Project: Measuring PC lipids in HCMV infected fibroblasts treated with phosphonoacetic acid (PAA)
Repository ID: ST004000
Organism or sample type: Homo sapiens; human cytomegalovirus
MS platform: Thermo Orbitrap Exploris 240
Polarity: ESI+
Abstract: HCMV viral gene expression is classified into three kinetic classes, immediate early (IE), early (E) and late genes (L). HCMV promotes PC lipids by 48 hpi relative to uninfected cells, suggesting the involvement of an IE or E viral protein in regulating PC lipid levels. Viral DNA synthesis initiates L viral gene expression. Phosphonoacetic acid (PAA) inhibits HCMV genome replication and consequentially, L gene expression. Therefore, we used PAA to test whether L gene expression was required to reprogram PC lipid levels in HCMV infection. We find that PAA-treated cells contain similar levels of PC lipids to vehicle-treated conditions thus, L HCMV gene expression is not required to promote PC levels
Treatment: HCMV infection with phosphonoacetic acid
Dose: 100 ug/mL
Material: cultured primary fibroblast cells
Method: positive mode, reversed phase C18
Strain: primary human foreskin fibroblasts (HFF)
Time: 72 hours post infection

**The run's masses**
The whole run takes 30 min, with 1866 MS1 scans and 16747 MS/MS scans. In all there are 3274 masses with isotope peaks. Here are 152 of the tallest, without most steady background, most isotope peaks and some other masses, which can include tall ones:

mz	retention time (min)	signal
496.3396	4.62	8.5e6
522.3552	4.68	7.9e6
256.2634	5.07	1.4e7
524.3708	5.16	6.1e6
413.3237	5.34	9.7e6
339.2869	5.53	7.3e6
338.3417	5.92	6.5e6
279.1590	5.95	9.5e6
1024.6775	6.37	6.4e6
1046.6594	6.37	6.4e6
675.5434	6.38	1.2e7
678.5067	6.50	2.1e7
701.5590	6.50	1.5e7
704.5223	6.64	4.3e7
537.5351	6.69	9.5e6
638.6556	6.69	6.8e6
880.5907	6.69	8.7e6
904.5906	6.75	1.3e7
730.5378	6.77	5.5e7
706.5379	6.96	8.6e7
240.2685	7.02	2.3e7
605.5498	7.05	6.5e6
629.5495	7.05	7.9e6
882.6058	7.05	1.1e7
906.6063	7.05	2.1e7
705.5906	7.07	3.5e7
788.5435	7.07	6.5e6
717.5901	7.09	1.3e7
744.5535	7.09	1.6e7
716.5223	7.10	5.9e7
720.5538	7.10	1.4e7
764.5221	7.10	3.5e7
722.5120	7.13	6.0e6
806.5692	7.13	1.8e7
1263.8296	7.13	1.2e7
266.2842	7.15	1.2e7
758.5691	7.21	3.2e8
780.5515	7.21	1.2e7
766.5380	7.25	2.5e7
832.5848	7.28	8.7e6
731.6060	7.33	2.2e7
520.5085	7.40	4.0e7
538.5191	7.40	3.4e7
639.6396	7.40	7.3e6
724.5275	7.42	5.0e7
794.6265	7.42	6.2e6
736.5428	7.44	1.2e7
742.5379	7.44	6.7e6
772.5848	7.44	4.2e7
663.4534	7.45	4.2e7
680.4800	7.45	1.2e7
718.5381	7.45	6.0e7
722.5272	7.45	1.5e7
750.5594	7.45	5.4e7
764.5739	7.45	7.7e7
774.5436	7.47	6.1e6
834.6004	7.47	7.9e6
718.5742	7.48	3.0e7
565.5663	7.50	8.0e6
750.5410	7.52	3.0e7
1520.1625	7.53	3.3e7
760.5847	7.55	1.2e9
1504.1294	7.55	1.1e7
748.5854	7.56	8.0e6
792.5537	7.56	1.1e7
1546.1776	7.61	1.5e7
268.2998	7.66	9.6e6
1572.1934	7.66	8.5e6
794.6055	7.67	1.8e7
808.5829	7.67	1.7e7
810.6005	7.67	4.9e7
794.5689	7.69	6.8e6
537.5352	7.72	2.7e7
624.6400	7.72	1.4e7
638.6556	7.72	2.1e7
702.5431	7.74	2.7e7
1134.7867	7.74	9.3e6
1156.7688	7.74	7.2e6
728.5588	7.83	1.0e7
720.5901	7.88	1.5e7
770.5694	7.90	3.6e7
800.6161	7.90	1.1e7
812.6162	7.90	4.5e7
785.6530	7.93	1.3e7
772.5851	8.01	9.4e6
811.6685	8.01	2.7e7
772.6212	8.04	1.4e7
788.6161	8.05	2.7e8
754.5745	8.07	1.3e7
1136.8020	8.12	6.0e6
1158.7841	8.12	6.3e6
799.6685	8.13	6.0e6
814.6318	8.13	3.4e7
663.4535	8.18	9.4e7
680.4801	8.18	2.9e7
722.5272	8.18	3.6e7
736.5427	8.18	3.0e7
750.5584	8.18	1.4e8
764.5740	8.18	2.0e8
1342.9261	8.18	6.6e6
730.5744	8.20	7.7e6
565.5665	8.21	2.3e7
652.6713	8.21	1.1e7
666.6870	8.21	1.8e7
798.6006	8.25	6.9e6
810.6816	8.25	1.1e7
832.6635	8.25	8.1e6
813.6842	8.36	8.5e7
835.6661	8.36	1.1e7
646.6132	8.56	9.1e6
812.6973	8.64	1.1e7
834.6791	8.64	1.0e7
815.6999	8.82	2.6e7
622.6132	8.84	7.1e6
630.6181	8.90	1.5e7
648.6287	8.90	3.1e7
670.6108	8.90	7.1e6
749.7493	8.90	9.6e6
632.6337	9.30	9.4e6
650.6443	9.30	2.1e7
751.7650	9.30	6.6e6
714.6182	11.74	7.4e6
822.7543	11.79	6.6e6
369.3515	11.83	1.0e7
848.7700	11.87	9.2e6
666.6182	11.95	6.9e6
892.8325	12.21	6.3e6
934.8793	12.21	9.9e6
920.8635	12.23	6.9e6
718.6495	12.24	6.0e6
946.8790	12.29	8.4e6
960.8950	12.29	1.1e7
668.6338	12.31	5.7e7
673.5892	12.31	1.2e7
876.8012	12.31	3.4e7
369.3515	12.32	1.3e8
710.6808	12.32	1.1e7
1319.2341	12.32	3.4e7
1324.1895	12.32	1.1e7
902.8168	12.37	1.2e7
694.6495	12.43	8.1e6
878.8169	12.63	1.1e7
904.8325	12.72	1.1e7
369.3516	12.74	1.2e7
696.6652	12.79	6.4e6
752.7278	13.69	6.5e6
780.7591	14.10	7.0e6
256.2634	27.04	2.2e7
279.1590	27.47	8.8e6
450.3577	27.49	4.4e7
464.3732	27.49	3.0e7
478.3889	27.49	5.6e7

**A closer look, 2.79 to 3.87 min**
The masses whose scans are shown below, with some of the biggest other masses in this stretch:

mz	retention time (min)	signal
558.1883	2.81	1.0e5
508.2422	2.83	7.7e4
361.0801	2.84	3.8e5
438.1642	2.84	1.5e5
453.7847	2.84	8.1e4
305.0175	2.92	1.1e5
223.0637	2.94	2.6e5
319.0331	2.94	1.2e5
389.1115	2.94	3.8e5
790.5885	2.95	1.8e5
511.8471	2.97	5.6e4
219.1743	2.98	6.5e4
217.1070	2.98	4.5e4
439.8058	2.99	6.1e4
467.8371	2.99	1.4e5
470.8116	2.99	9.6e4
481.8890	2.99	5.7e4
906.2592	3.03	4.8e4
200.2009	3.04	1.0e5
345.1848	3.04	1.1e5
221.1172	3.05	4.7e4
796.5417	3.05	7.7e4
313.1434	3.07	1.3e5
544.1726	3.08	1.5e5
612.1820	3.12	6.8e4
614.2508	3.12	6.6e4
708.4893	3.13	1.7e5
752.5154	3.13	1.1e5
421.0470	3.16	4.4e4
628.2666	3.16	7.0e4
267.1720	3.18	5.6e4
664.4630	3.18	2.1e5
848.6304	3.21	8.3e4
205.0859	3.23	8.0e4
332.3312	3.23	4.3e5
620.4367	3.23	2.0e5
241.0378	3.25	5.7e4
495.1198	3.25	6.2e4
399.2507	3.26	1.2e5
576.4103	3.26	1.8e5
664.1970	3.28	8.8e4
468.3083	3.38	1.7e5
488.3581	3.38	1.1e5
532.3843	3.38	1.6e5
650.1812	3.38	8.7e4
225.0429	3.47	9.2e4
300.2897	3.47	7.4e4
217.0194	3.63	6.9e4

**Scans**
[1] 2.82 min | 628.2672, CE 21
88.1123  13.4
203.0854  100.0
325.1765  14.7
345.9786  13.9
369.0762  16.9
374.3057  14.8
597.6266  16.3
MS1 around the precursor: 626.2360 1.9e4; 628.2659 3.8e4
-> Candidate ion formulas, none certain: C33H43NO9P+ 0.16.

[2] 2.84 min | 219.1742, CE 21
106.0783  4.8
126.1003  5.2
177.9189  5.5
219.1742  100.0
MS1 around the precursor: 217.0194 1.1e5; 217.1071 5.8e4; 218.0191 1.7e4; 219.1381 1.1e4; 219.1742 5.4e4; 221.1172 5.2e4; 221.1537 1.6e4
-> Ion formula probably C15H23O+.

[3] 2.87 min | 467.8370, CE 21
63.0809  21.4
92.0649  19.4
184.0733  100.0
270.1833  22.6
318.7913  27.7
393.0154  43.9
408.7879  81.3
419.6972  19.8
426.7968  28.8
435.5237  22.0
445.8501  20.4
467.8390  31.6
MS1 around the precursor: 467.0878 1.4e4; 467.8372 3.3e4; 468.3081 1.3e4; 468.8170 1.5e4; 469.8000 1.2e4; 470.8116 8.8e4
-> Reads as inorganic or metal-containing ion. A better scan would help confirm this.

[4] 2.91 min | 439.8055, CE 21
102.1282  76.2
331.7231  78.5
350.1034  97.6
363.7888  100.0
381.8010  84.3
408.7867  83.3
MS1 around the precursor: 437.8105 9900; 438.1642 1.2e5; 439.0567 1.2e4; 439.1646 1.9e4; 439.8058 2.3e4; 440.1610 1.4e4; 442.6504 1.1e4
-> Reads as inorganic or metal-containing ion. The spectrum may be mixed.

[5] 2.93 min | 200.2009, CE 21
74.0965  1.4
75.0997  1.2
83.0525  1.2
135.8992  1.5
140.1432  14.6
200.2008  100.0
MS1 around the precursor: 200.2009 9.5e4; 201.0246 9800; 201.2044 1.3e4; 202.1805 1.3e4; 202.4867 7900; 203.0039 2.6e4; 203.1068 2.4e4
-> C12H26NO+; most likely C12H25NO as [M+H]+. No structure assigned.
Assigned peaks:
- 74.0965 = C4H12N+ loss of C8H14O
- 140.1432 = C9H18N+ loss of C3H8O
- 200.2008 = C12H26NO+ (precursor)

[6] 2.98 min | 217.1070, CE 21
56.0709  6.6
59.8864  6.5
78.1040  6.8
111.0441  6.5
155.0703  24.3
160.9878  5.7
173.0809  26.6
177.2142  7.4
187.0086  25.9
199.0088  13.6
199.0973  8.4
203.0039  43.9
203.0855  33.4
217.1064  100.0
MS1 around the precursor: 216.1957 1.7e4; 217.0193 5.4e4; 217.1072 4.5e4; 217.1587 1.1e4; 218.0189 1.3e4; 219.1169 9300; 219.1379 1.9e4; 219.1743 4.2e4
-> Ion formula probably C10H17O5+. This spectrum alone may not be enough to confirm it. The spectrum may be mixed.

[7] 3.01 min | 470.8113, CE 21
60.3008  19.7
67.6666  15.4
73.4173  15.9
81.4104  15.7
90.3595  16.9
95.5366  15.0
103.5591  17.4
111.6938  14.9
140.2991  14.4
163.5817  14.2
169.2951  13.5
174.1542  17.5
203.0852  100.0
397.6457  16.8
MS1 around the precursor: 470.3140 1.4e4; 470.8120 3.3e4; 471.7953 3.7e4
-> Reads as inorganic or metal-containing ion. A better scan would help confirm this.

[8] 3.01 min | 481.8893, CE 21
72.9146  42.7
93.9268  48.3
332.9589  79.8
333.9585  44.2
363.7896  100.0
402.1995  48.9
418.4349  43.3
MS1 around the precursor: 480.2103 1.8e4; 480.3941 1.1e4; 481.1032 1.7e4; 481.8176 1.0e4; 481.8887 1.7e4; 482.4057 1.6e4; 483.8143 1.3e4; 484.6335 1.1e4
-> Reads as inorganic or metal-containing ion. The spectrum may be mixed.

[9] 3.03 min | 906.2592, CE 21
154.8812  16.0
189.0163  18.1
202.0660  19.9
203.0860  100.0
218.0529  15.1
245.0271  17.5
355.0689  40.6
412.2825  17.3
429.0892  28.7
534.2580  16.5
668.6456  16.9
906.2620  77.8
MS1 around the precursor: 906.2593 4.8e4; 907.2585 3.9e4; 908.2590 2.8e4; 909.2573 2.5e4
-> Reads as siloxane background ion. A better scan would help confirm this.

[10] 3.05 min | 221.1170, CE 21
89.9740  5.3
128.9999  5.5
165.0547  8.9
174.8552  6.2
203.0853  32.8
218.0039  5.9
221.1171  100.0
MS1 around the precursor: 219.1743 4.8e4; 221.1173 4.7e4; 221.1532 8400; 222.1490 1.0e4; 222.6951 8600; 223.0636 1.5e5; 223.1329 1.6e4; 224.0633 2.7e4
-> Ion formula C13H17O3+; adduct and structure open. A better scan would help confirm this.

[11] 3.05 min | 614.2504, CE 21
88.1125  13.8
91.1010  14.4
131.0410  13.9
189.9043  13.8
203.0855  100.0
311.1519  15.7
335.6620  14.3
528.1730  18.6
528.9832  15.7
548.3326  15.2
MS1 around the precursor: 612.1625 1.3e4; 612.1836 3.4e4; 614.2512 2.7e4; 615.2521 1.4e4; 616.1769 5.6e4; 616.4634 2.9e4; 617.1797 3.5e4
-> Candidate ion formulas, none certain: C21H44NO19+ 0.16.

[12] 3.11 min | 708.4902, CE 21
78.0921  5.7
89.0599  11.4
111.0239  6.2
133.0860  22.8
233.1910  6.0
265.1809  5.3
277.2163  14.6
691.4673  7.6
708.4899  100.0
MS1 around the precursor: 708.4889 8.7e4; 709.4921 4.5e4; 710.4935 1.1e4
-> C36H70NO12+; most likely C36H66O12 as [M+NH4]+. No structure assigned.
Ranked candidates for C36H66O12 [M+NH4]+:
- CCCCCCCCc1ccc(OCCOCCOCCOCCOCCOCCOCCOCCOCCOCCOCCO)cc1 (0.42)
- Octoxynol-11, CC(C)(C)CC(C)(C)c1ccc(OCCOCCOCCOCCOCCOCCOCCOCCOCCOCCOCCO)cc1 (0.36)
- something else (0.22)
Assigned peaks:
- 89.0599 = C4H9O2+
- 133.0860 = C6H13O3+
- 277.2163 = C18H29O2+
- 708.4899 = C36H70NO12+ (precursor)

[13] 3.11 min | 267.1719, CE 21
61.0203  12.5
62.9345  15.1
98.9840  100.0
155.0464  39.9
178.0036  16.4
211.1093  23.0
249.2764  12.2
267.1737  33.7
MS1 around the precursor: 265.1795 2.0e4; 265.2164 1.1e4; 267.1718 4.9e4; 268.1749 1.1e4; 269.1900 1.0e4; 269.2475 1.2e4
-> [M+H]+ of C12H27O4P, probably Tributyl phosphate, CCCCOP(=O)(OCCCC)OCCCC. Class: Organic phosphoric acids and derivatives.
Ranked candidates for C12H27O4P [M+H]+:
- Tributyl phosphate, CCCCOP(=O)(OCCCC)OCCCC (0.76)
- Triisobutyl phosphate, CC(C)COP(=O)(OCC(C)C)OCC(C)C (0.06)
- something else (0.18)
Assigned peaks:
- 98.9840 = H4O4P+ loss of C12H24
- 155.0464 = C4H12O4P+ loss of C8H16
- 211.1093 = C8H20O4P+ loss of C4H8
- 267.1737 = C12H28O4P+ (precursor)

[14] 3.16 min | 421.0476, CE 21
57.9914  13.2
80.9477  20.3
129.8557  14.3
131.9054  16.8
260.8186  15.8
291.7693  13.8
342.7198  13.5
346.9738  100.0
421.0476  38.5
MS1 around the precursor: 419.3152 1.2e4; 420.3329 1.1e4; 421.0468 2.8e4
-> Reads as inorganic or metal-containing ion.

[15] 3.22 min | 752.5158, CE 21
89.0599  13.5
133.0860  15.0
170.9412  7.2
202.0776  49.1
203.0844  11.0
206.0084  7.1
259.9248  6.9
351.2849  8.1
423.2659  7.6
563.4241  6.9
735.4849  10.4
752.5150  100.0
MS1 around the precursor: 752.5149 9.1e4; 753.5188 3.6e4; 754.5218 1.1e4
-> Ion formula probably C38H74NO13+. A better scan would help confirm this.
Assigned peaks:
- 89.0599 = C4H9O2+
- 133.0860 = C6H13O3+
- 202.0776 = C16H10+•
- 752.5150 = C38H74NO13+ (precursor)

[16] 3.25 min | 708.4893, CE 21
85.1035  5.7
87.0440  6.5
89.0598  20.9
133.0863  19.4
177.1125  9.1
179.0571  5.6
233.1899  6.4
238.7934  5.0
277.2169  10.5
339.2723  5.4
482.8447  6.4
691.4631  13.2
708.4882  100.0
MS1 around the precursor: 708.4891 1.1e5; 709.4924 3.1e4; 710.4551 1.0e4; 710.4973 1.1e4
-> Ion formula C36H70NO12+; adduct and structure open.
Assigned peaks:
- 87.0440 = C4H7O2+
- 89.0598 = C4H9O2+
- 133.0863 = C6H13O3+
- 177.1125 = C8H17O4+
- 179.0571 = C9H9NO3+•
- 233.1899 = C16H25O+
- 277.2169 = C18H29O2+
- 691.4631 = C36H67O12+ loss of NH3
- 708.4882 = C36H70NO12+ (precursor)

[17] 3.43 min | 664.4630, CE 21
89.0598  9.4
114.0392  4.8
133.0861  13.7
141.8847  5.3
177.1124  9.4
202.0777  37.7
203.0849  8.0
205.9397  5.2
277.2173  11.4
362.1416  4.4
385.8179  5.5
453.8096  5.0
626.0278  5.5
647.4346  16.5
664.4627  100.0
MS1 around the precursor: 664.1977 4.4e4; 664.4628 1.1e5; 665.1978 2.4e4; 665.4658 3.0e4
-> C34H66NO11+; most likely C34H62O11 as [M+NH4]+. No structure assigned. Class: Benzene and substituted derivatives.
Ranked candidates for C34H62O11 [M+NH4]+:
- Oxtoxynol-10, CC(C)(C)CC(C)(C)c1ccc(OCCOCCOCCOCCOCCOCCOCCOCCOCCOCCO)cc1 (0.50)
- CCCCCC(C)(C)c1ccc(OCCOCCOCCOCCOCCOCCOCCOCCOCCOCCO)cc1 (0.04)
- something else (0.46)
Assigned peaks:
- 89.0598 = C4H9O2+
- 133.0861 = C6H13O3+
- 177.1124 = C8H17O4+
- 202.0777 = C16H10+•
- 203.0849 = C16H11+
- 647.4346 = C34H63O11+ loss of NH3
- 664.4627 = C34H66NO11+ (precursor)

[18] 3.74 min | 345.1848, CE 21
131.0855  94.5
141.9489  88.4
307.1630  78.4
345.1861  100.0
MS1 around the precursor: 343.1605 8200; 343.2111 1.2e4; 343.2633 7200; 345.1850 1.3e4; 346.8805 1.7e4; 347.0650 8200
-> Ion formula C24H25O2+; adduct and structure open. A better scan would help confirm this.

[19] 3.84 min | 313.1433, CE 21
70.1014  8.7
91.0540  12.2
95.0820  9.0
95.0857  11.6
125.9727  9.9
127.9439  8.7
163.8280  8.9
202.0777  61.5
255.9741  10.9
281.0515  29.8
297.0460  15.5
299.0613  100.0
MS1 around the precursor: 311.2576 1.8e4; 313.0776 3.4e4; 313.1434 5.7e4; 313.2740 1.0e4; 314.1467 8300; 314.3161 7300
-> No confident match or formula.

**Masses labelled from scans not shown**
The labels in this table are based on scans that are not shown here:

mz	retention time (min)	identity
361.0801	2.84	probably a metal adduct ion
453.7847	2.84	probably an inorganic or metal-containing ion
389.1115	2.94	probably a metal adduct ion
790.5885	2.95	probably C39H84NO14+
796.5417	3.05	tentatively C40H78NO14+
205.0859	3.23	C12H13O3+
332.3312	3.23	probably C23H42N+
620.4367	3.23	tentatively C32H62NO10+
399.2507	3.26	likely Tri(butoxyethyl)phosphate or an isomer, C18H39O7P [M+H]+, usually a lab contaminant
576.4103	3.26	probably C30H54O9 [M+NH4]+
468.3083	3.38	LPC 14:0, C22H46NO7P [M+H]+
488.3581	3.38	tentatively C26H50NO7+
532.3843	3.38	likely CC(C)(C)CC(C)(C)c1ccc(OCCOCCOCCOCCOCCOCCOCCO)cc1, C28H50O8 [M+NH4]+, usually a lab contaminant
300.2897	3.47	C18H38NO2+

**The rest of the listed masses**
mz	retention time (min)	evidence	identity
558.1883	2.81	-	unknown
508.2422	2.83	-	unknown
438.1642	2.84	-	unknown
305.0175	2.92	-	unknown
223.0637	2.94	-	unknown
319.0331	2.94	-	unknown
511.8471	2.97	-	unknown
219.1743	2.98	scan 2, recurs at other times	tentatively C15H23O+ (perhaps background, or a peak's tail)
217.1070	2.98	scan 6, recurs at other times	tentatively C10H17O5+ (the spectrum may be mixed) (perhaps background, or a peak's tail)
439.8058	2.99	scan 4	probably an inorganic or metal-containing ion
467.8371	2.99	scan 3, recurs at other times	probably an inorganic or metal-containing ion (perhaps background, or a peak's tail)
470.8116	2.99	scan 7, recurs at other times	probably an inorganic or metal-containing ion (perhaps background, or a peak's tail)
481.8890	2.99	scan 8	probably an inorganic or metal-containing ion
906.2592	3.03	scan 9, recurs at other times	probably a siloxane background ion (perhaps background, or a peak's tail)
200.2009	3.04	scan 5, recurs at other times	probably C12H25NO [M+H]+ (perhaps background, or a peak's tail)
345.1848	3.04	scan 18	probably C24H25O2+
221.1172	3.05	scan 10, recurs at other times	probably C13H17O3+ (perhaps background, or a peak's tail)
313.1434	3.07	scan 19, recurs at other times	unknown (perhaps background, or a peak's tail)
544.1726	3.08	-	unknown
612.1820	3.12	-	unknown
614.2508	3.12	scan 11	unknown
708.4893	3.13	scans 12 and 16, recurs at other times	probably C36H66O12 [M+NH4]+ (perhaps background, or a peak's tail)
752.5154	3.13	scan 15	tentatively C38H74NO13+
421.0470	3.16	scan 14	probably an inorganic or metal-containing ion
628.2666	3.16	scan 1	unknown
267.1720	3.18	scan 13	likely Tributyl phosphate, C12H27O4P [M+H]+, usually a lab contaminant
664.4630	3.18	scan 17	probably C34H62O11 [M+NH4]+
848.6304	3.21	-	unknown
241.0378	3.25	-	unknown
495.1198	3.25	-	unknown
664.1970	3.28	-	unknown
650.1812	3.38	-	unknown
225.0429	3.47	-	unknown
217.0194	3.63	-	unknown